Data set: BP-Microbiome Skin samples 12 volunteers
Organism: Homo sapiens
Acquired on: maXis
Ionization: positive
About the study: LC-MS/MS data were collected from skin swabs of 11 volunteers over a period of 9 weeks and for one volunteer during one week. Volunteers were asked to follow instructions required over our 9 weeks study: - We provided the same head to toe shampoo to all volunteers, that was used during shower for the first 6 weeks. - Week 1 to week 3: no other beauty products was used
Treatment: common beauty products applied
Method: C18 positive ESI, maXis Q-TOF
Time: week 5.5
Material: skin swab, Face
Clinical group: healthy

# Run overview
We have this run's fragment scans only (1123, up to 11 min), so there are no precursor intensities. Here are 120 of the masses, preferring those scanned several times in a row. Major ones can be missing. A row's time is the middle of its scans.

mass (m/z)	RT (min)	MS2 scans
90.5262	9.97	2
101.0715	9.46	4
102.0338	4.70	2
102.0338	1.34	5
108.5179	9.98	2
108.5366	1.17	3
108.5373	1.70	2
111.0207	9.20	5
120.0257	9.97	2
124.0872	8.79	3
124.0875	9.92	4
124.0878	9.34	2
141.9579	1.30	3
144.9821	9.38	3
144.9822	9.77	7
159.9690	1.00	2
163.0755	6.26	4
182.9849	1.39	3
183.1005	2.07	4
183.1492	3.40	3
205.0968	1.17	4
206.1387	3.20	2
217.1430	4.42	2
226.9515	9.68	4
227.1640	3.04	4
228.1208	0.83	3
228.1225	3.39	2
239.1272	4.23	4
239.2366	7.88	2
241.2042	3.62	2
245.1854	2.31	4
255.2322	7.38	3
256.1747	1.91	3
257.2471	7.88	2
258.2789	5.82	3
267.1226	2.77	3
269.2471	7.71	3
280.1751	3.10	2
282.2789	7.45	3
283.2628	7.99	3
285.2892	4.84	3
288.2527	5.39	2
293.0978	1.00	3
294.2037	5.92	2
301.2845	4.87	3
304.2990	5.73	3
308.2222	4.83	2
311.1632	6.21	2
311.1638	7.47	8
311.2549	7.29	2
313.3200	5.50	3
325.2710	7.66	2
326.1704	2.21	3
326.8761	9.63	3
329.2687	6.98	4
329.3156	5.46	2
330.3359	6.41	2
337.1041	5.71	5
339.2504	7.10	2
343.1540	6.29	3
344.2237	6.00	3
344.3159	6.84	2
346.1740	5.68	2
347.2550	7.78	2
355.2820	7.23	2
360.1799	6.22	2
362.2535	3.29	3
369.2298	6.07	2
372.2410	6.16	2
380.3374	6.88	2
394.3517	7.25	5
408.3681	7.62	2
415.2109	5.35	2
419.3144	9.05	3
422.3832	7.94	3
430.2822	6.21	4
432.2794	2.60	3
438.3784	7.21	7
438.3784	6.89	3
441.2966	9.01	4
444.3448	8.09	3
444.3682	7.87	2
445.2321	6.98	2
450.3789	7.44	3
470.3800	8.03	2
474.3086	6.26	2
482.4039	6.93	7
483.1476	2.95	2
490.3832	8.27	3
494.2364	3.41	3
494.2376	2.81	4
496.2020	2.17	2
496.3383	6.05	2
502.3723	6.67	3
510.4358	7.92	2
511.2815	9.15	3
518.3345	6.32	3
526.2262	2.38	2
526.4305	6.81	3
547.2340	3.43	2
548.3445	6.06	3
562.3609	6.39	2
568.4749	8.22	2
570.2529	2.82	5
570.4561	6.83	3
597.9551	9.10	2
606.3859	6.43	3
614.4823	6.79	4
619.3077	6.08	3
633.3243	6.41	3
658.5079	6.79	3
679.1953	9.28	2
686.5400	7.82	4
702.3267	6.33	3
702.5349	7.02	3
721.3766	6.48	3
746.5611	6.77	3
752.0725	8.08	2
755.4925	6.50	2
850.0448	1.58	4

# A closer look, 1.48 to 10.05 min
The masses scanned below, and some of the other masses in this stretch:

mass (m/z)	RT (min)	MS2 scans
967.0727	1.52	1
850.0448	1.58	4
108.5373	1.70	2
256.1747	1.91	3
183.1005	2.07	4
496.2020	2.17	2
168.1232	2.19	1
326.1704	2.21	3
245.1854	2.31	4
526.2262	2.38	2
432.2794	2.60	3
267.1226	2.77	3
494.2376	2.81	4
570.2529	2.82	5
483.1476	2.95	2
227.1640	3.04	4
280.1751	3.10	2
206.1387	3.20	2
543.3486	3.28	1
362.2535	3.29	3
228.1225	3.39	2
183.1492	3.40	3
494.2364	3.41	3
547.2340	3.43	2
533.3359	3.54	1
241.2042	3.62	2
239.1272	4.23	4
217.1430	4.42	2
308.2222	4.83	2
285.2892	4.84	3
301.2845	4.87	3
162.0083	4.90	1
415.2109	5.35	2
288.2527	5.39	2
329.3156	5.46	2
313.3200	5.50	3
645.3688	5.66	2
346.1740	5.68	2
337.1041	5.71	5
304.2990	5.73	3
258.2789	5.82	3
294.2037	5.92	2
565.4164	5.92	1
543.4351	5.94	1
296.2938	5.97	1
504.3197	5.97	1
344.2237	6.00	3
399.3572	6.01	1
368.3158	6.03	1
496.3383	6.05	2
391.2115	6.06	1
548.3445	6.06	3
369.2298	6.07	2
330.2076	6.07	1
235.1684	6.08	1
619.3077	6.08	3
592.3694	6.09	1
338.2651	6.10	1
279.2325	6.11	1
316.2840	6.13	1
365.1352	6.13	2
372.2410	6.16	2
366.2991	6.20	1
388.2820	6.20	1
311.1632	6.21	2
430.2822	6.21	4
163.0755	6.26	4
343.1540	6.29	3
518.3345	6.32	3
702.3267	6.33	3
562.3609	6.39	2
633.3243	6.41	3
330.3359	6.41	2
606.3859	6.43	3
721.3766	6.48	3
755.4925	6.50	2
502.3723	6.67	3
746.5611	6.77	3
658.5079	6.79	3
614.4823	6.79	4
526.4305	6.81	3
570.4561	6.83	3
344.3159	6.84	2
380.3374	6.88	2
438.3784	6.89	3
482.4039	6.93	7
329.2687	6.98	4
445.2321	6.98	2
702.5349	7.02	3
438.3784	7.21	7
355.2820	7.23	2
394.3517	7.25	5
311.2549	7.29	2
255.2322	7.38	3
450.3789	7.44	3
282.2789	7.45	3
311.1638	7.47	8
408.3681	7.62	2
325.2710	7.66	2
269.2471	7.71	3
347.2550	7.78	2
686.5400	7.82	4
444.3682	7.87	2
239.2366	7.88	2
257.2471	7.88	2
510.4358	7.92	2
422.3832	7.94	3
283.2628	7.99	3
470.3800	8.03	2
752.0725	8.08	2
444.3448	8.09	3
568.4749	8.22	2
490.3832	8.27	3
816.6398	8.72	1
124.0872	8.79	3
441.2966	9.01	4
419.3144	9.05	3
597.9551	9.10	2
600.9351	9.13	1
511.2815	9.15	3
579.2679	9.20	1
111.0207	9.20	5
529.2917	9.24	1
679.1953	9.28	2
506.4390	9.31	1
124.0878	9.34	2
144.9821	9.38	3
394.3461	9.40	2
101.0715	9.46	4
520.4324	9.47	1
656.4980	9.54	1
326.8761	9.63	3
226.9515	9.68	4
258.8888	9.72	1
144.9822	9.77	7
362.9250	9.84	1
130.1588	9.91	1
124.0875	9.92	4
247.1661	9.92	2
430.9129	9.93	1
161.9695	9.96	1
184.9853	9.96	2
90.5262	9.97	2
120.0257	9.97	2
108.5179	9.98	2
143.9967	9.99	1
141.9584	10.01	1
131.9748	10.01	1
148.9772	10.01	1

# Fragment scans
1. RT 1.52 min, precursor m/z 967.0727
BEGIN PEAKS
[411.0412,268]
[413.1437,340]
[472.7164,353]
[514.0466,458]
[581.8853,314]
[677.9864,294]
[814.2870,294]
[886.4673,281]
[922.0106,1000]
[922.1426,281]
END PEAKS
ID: Losses from the precursor: C2H7N to 922.0106.

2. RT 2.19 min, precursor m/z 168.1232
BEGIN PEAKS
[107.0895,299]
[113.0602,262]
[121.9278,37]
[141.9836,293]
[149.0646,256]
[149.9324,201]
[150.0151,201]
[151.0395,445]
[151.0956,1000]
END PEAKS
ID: Ion formula probably C6H18NO4+. Some main peaks are unassigned, so the spectrum may be mixed.

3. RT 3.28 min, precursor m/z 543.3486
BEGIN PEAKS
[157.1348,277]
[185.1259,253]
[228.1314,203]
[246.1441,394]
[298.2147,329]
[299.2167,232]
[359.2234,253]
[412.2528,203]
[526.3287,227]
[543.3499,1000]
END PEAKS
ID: Small ions: 157.1348 C8H17N2O+.

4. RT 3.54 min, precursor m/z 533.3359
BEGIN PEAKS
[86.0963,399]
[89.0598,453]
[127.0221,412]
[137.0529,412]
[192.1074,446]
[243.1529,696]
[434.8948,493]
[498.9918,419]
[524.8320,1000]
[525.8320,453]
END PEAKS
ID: Small ions: 89.0598 C4H9O2+, 86.0963 C5H12N+.

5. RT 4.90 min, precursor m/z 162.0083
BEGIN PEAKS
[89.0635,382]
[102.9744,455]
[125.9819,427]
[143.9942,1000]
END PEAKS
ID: Reads as calcium adduct ion (CaC4H7N2ONa+). Estimated probability 0.56.

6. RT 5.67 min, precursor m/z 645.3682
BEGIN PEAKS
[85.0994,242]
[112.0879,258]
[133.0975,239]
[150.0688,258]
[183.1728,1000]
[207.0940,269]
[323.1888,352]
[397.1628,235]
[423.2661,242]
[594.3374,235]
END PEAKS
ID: Unknown.

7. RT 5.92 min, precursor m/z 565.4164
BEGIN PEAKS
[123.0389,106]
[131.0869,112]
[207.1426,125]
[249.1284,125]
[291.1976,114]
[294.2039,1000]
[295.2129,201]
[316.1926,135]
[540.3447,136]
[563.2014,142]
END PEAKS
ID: Tentatively 2-(dodecanoylamino)propanoic acid, CCCCCCCCCCCC(=O)NC(C)C(=O)O or a related isomer (C15H29NO3, [2M+Na]+). This ion alone may not settle the call. Estimated probability 0.59.
Annotated peaks: 123.0389: C2H7N2O4+; 249.1284: C18H17O+

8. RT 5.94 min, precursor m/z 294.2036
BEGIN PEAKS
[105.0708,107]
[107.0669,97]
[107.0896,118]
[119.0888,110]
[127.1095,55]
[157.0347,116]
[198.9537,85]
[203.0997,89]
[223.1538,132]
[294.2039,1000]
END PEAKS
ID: Elutes with scan 7, and the two masses fit one molecule, C15H29NO3, as [2M+Na]+ there and [M+Na]+ here. The ion is then C15H29NNaO3+.

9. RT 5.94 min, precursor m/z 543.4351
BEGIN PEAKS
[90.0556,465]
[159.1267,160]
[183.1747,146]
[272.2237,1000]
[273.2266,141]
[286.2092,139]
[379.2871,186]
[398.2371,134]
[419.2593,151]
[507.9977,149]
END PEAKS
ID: Comes out with scan 7, and together they fit one molecule, C15H29NO3, as [2M+Na]+ there and [2M+H]+ here. That would make the ion C30H59N2O6+.

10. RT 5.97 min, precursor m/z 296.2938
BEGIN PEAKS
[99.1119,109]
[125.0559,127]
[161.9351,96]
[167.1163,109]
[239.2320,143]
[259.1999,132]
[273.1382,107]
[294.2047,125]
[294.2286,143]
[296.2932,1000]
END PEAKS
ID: Ion formula probably C19H38NO+. This scan alone may not settle the call.

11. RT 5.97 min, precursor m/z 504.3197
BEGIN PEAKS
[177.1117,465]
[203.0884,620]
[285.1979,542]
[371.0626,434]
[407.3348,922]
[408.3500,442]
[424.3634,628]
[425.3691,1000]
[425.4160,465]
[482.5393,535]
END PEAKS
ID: Ion formula probably C22H50NO9S+. This scan alone may not settle the call.

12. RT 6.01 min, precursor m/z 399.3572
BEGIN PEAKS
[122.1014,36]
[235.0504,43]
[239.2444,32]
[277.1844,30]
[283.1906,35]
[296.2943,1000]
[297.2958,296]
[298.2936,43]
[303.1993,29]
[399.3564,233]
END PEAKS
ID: Ion formula probably C23H47N2O3+. Estimated probability 0.55.
Annotated peaks: 296.2943: C19H38NO+ (C4H9NO2 lost); 399.3564: C23H47N2O3+ (precursor)
Candidates for C23H46N2O3 [M+H]+, with the chance of each: pendecamaine, CCCCCCCCCCCCCCCC(=O)NCCC[N+](C)(C)CC(=O)[O-] 0.49; something else 0.51

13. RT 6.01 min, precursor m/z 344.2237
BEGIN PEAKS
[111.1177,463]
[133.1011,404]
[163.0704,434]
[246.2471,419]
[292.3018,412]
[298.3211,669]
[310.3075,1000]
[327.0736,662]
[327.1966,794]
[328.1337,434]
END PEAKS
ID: Losses from the precursor: NH3 to 327.1966, H3PO4 to 246.2471. Small ions: 133.1011 C10H13+, 111.1177 C8H15+.

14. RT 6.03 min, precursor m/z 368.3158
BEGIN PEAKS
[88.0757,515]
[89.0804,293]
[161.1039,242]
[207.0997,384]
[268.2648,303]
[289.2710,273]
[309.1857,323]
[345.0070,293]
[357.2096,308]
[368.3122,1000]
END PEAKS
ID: Ion formula probably C20H43NNaO3+. This ion alone may not settle the call. Some main peaks are unassigned, so the spectrum may be mixed.

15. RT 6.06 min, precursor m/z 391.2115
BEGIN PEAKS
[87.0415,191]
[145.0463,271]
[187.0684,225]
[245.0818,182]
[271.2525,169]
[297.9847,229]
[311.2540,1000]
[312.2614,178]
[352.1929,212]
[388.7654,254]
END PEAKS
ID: Ion formula probably C17H36NaO6S+. This scan alone may not settle the call.

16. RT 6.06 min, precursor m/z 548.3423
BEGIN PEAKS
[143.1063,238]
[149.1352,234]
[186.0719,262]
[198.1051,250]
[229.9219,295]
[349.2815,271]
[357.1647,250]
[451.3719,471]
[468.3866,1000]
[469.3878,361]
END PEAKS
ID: Ion formula probably C24H54NO10S+. This scan alone may not settle the call.

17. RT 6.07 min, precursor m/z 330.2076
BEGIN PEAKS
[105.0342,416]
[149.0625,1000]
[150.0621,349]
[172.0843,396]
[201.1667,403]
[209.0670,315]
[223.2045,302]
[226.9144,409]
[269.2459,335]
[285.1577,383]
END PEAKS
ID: Ion formula probably C20H28NO3+. The call may need more than this one scan. Some main peaks are unassigned, so the spectrum may be mixed.

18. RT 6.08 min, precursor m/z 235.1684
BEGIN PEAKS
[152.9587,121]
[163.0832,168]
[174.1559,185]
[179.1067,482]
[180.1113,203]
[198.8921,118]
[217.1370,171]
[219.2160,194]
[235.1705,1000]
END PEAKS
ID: Ion formula probably C15H23O2+. This scan alone may not settle the call.

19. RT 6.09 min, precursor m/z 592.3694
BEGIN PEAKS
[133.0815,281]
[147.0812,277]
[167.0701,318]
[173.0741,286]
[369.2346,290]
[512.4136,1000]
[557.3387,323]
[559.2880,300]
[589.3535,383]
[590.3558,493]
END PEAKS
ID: Ion formula probably C26H58NO11S+. This scan alone may not settle the call.

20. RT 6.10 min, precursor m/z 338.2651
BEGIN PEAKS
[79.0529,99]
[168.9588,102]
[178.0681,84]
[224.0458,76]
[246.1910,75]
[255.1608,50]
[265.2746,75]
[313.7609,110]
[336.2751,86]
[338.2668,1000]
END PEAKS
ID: Ion formula probably C18H37NNaO3+. This ion alone may not settle the call.

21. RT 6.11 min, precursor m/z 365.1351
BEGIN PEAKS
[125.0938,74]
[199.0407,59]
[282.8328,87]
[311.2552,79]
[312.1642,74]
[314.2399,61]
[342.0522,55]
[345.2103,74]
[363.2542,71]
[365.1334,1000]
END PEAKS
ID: The ion is C20H22NaO5+. This ion alone may not settle the call.

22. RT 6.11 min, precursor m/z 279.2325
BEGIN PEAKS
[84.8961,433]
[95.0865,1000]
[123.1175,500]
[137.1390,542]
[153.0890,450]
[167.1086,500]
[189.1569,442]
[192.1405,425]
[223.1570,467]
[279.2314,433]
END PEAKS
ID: Ion C18H31O2+, likely [M+H]+ of C18H30O2; structure open. Some main peaks are unassigned, so the spectrum may be mixed.

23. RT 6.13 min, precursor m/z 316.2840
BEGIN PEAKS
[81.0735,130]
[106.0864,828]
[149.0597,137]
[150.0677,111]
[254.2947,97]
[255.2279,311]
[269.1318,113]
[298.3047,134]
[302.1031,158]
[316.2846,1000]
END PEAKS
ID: The ion is C18H38NO3+. This scan alone may not settle the call.

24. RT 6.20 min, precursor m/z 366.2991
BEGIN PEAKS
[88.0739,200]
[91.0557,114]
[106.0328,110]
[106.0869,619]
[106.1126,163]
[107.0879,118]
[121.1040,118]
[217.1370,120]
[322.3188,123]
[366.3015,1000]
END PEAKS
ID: A weak lead: FA 18:3 amide of diethanolamine, C22H39NO3, [M+H]+.

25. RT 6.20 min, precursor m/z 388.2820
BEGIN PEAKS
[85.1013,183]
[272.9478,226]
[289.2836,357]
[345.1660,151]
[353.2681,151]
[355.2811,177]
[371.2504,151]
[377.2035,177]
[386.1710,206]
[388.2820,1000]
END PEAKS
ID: Comes out with scan 24, and the two masses fit one molecule, C22H39NO3, as [M+H]+ there and [M+Na]+ here. The ion is then C22H39NNaO3+.

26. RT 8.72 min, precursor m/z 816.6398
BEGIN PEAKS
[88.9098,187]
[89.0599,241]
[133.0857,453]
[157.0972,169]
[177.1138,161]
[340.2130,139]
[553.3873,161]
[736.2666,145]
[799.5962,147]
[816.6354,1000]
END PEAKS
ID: Small ions: 89.0599 C4H9O2+.

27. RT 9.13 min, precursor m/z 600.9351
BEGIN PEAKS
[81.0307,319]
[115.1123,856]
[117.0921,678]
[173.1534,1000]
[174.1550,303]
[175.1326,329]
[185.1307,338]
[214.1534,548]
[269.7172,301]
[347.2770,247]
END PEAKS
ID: Small ions: 117.0921 C6H13O2+.

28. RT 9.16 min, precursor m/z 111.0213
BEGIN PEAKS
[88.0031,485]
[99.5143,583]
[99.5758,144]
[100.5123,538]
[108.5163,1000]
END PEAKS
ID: Ion formula probably C2H8O3P+. This scan alone may not settle the call. Some main peaks are unassigned, so the spectrum may be mixed.

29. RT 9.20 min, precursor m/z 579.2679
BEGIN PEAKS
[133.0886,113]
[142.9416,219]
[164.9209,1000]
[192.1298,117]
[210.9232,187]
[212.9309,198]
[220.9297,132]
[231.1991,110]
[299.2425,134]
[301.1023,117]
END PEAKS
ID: No confident match or formula.

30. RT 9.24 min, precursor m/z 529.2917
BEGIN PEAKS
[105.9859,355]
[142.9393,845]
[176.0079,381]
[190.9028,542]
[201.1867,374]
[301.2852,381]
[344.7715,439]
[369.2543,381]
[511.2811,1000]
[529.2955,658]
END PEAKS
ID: Losses from the precursor: H2O to 511.2811.

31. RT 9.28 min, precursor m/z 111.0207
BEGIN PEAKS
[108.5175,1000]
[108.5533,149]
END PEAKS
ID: Ion formula probably C2H8O3P+. This scan alone may not settle the call.

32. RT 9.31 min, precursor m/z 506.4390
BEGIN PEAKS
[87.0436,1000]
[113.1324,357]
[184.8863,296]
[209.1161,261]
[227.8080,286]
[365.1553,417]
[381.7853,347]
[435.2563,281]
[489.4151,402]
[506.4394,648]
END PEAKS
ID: Losses from the precursor: NH3 to 489.4151. Small ions: 113.1324 C8H17+, 87.0436 C4H7O2+.

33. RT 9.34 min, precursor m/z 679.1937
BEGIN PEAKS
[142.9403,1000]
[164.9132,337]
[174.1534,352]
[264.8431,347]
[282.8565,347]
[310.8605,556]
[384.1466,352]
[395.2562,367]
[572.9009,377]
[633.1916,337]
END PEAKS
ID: Losses from the precursor: CH2O2 to 633.1916.

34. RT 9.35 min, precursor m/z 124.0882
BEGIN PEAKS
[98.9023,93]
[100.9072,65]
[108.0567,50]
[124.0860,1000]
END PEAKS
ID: Ion formula probably C6H10N3+. This scan alone may not settle the call.

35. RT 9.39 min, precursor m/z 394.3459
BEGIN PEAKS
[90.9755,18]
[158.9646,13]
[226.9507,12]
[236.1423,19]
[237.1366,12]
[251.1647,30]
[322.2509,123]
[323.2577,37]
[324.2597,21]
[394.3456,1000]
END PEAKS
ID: Ion C28H44N+, likely [M+H]+ of C28H43N; structure open. Estimated probability 0.84.
Annotated peaks: 322.2509: C23H32N+ (C5H12 lost); 394.3456: C28H44N+ (precursor)
Candidates for C28H43N [M+H]+, with the chance of each: DODPA, CC(C)(C)CC(C)(C)c1ccc(Nc2ccc(C(C)(C)CC(C)(C)C)cc2)cc1 0.34; something else 0.66

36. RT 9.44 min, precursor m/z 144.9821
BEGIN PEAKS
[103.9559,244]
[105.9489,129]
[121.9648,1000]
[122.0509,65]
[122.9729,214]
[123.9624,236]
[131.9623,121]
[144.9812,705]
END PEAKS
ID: Likely inorganic or metal-containing ion. Estimated probability 0.80.

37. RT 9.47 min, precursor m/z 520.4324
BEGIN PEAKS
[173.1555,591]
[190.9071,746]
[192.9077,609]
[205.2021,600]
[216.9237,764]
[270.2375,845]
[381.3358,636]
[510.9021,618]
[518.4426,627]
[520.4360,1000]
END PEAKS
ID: Ion formula probably C30H59NNaO4+. This ion alone may not settle the call. Some main peaks are unassigned, so the spectrum may be mixed.

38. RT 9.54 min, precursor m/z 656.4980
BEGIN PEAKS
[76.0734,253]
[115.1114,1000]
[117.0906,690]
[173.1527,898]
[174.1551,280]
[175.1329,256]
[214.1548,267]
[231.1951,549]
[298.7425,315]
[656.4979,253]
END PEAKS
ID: Ion formula probably C33H70NO11+. The call may need more than this one scan. Estimated probability 0.54.
Annotated peaks: 115.1114: C7H15O+; 117.0906: C6H13O2+; 173.1527: C10H21O2+; 175.1329: C9H19O3+; 231.1951: C13H27O3+; 656.4979: C33H70NO11+ (precursor)

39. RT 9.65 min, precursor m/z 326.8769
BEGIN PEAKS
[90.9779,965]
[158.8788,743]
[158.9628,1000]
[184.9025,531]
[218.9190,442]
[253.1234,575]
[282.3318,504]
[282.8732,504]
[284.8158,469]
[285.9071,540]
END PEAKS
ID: Likely inorganic or metal-containing ion. This scan alone may not settle the call. Estimated probability 0.78.

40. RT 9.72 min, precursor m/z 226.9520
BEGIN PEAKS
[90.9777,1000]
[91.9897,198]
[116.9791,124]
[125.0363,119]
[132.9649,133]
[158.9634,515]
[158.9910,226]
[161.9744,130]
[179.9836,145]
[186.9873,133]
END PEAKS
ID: Likely salt cluster ion. This scan alone may not settle the call. Estimated probability 0.78.

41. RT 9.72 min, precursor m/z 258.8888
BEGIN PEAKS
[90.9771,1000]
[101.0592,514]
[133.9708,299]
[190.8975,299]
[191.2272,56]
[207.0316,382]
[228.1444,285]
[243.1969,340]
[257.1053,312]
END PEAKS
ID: Ion formula probably C7H3Cl4O2+. This scan alone may not settle the call. Some main peaks are unassigned, so the spectrum may be mixed.

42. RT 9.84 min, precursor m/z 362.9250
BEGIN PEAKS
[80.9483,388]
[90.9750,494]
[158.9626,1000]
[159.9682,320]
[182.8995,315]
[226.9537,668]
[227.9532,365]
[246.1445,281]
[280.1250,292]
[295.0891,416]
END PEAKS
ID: Likely salt cluster ion. This scan alone may not settle the call. Estimated probability 0.77.

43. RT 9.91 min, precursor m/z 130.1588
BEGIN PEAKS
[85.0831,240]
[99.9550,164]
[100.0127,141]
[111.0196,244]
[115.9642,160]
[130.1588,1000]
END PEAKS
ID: Ion formula probably C8H20N+.

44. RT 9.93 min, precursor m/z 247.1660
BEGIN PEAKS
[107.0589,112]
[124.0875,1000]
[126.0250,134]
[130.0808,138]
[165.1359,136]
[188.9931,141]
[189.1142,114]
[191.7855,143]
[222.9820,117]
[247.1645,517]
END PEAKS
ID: Ion formula probably C12H19N6+. This scan alone may not settle the call. Estimated probability 0.90.
Annotated peaks: 107.0589: C6H7N2+ (C6H12N4 lost); 124.0875: C6H10N3+ (C6H9N3 lost); 189.1142: C10H13N4+ (C2H6N2 lost); 247.1645: C12H19N6+ (precursor)

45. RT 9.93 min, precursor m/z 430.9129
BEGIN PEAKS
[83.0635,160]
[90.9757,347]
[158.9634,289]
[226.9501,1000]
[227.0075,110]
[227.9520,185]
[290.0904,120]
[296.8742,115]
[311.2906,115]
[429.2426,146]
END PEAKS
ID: Likely salt cluster ion. This scan alone may not settle the call. Estimated probability 0.78.

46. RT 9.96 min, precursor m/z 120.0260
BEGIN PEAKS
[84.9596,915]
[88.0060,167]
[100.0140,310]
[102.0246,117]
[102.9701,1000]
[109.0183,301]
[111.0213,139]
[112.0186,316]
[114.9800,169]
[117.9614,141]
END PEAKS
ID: Likely inorganic or metal-containing ion. Estimated probability 0.80.

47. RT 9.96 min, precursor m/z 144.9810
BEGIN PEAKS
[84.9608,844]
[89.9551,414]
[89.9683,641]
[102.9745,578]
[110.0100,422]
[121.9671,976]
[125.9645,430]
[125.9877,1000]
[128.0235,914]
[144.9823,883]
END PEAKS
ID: Likely inorganic or metal-containing ion. This scan alone may not settle the call. Estimated probability 0.71.

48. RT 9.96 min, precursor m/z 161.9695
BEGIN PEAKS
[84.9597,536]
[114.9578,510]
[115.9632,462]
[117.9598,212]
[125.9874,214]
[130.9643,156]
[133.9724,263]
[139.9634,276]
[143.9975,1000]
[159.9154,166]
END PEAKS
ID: Likely inorganic or metal-containing ion. This scan alone may not settle the call. Estimated probability 0.78.

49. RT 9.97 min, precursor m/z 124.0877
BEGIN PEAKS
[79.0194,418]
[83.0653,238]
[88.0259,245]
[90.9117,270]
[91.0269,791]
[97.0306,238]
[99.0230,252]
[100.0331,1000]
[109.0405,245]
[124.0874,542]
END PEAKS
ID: Ion formula probably C6H10N3+. This scan alone may not settle the call. Some main peaks are unassigned, so the spectrum may be mixed.

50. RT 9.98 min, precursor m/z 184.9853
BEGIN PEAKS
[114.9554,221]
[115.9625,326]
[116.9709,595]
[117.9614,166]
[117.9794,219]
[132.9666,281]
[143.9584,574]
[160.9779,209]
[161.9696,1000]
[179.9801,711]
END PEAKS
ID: Likely inorganic or metal-containing ion. This scan alone may not settle the call. Estimated probability 0.78.

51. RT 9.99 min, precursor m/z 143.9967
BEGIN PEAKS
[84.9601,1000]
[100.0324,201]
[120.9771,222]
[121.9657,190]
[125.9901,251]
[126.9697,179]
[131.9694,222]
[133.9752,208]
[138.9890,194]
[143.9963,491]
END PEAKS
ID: Likely inorganic or metal-containing ion. This scan alone may not settle the call. Estimated probability 0.77.

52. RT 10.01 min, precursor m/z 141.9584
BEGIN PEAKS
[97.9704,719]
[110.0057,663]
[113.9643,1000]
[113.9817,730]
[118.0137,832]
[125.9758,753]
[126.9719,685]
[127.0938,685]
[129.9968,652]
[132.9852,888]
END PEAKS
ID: Likely inorganic or metal-containing ion. This scan alone may not settle the call. Estimated probability 0.77.

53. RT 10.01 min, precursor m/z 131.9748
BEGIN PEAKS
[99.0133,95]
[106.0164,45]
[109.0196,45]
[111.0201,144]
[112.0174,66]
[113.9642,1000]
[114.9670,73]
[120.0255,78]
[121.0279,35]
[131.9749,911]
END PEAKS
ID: Likely inorganic or metal-containing ion. Estimated probability 0.80.

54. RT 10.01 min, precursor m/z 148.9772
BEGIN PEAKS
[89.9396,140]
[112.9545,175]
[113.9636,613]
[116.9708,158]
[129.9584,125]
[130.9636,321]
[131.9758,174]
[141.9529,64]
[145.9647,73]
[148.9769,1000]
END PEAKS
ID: Likely inorganic or metal-containing ion. Estimated probability 0.80.

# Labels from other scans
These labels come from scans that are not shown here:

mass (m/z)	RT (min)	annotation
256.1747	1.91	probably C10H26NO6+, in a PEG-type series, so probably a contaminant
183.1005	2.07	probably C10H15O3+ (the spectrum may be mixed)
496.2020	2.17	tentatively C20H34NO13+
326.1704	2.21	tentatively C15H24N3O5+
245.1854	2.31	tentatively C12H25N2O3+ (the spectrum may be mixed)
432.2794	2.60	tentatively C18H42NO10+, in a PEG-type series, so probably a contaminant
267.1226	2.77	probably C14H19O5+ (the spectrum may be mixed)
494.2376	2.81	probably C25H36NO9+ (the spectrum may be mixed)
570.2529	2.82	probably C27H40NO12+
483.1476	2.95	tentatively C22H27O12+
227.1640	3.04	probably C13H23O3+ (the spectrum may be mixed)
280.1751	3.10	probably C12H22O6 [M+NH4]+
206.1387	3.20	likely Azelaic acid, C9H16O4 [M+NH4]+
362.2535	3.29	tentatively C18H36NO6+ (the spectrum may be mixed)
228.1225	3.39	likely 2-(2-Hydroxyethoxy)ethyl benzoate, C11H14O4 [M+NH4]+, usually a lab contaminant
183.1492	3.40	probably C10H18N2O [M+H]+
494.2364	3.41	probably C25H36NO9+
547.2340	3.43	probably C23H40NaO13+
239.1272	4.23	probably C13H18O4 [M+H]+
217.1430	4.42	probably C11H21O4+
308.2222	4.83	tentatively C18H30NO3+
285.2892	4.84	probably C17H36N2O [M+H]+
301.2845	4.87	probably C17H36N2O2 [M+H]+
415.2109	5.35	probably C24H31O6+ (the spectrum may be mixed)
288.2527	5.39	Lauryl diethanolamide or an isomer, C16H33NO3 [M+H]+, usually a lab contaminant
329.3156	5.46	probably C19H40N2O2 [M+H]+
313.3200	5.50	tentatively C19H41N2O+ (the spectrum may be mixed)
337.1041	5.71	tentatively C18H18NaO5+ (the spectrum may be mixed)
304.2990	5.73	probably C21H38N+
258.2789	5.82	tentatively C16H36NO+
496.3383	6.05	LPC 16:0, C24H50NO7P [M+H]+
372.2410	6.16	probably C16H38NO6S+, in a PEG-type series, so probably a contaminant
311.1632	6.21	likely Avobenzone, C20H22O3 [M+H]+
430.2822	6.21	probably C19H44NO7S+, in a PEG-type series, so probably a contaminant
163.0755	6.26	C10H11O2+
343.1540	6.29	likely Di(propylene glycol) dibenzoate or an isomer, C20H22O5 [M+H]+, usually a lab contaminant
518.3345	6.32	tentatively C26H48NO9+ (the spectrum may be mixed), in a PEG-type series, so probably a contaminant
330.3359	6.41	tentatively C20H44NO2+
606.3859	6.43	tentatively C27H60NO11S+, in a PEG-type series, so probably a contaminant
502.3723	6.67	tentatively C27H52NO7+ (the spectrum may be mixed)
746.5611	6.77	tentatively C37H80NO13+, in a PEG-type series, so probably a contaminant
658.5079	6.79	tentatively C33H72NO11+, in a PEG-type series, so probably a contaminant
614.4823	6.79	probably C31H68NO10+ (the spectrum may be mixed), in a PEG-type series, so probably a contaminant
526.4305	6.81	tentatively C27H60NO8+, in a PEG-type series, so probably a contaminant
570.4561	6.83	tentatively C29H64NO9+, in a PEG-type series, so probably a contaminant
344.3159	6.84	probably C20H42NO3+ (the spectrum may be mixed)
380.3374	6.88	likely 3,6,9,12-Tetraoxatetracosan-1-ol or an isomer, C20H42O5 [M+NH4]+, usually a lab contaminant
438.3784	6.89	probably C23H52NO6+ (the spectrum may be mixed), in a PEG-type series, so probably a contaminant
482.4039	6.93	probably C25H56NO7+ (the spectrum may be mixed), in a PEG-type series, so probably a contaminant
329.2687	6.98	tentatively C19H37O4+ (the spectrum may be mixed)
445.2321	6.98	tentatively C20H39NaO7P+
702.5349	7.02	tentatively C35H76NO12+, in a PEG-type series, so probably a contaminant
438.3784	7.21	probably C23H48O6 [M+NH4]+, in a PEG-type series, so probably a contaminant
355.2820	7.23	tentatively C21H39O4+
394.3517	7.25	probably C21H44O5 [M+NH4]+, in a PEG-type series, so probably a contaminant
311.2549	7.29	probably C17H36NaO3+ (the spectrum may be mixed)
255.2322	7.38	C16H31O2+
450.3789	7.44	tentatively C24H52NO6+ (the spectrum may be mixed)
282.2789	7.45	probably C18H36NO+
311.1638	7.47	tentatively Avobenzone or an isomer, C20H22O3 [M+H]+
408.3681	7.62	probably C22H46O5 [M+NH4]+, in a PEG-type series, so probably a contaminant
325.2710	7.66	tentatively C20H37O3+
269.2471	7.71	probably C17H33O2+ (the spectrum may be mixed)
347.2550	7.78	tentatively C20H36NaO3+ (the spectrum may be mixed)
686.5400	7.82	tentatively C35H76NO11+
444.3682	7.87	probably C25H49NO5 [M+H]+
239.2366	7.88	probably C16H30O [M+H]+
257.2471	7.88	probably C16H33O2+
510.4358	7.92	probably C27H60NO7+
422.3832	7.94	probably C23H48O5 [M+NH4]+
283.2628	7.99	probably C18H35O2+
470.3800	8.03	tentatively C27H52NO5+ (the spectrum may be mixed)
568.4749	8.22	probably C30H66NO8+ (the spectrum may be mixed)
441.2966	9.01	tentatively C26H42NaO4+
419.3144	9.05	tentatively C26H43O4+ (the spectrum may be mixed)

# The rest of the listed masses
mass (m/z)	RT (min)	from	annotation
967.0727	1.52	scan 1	unknown
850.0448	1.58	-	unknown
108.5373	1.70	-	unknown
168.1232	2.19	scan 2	tentatively C6H18NO4+ (the spectrum may be mixed)
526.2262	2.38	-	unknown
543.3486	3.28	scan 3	unknown
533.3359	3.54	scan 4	unknown
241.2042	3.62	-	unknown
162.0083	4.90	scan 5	probably a calcium adduct ion
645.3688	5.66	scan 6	unknown
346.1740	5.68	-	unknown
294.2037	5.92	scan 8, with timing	probably [M+Na]+ of the molecule that gives 565.4164 (tentatively 2-(dodecanoylamino)propanoic acid or an isomer)
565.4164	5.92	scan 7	tentatively 2-(dodecanoylamino)propanoic acid or an isomer, C15H29NO3 [2M+Na]+
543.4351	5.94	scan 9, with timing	probably [2M+H]+ of the molecule that gives 565.4164 (tentatively 2-(dodecanoylamino)propanoic acid or an isomer)
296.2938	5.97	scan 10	tentatively C19H38NO+
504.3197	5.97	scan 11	tentatively C22H50NO9S+, in a PEG-type series, so probably a contaminant
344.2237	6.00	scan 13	unknown
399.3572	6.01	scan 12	tentatively C23H47N2O3+
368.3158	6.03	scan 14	tentatively C20H43NNaO3+ (the spectrum may be mixed)
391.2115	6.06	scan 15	tentatively C17H36NaO6S+
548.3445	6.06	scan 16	tentatively C24H54NO10S+, in a PEG-type series, so probably a contaminant
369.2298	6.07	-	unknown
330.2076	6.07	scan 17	tentatively C20H28NO3+ (the spectrum may be mixed)
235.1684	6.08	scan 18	tentatively C15H23O2+
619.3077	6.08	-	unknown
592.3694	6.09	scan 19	tentatively C26H58NO11S+, in a PEG-type series, so probably a contaminant
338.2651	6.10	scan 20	tentatively C18H37NNaO3+
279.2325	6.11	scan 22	probably C18H30O2 [M+H]+ (the spectrum may be mixed)
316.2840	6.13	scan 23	probably C18H38NO3+
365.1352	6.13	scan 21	probably C20H22NaO5+
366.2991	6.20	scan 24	tentatively FA 18:3 amide of diethanolamine, C22H39NO3 [M+H]+
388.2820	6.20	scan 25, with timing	probably [M+Na]+ of the molecule that gives 366.2991 (tentatively FA 18:3 amide of diethanolamine)
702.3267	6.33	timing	probably [2M+NH4]+ of the molecule that gives 343.1540 (likely Di(propylene glycol) dibenzoate or an isomer), usually a lab contaminant
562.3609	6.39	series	probably an ethoxylated polymer, in a series with steps of C2H4O
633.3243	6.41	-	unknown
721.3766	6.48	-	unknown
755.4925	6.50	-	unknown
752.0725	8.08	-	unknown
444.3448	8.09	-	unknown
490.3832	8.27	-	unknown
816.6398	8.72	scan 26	unknown
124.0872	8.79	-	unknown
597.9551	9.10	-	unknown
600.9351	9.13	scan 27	unknown
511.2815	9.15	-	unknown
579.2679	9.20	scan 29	unknown
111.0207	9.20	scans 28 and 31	tentatively C2H8O3P+ (the spectrum may be mixed)
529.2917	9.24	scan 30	unknown
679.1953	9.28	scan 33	unknown
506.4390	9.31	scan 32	unknown
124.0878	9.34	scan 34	tentatively C6H10N3+
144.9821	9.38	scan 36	probably an inorganic or metal-containing ion
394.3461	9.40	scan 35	probably C28H43N [M+H]+
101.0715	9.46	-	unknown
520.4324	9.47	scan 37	tentatively C30H59NNaO4+ (the spectrum may be mixed)
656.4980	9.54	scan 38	tentatively C33H70NO11+
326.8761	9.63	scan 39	probably an inorganic or metal-containing ion
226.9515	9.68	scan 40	probably a salt cluster ion
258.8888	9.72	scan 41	tentatively C7H3Cl4O2+ (the spectrum may be mixed)
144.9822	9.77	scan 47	probably an inorganic or metal-containing ion
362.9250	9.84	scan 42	probably a salt cluster ion
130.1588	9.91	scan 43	tentatively C8H20N+
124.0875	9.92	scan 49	tentatively C6H10N3+ (the spectrum may be mixed)
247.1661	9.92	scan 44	tentatively C12H19N6+
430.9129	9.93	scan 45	probably a salt cluster ion
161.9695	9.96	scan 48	probably an inorganic or metal-containing ion
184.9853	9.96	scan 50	probably an inorganic or metal-containing ion
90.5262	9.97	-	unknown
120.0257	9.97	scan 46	probably an inorganic or metal-containing ion
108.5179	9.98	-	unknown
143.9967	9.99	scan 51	probably an inorganic or metal-containing ion
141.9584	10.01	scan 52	probably an inorganic or metal-containing ion
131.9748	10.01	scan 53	probably an inorganic or metal-containing ion
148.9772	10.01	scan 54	probably an inorganic or metal-containing ion

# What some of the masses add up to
- At 5.92 min, 3 masses probably come from one molecule, tentatively 2-(dodecanoylamino)propanoic acid or an isomer (C15H29NO3): 565.4164 [2M+Na]+, 294.2037 [M+Na]+ and 543.4351 [2M+H]+.
- At 6.20 min, 2 masses probably come from one molecule, tentatively FA 18:3 amide of diethanolamine (C22H39NO3): 366.2991 [M+H]+ and 388.2820 [M+Na]+.
- At 6.29 min, 2 masses probably come from one molecule, likely Di(propylene glycol) dibenzoate or an isomer (C20H22O5), usually a lab contaminant: 343.1540 [M+H]+ and 702.3267 [2M+NH4]+.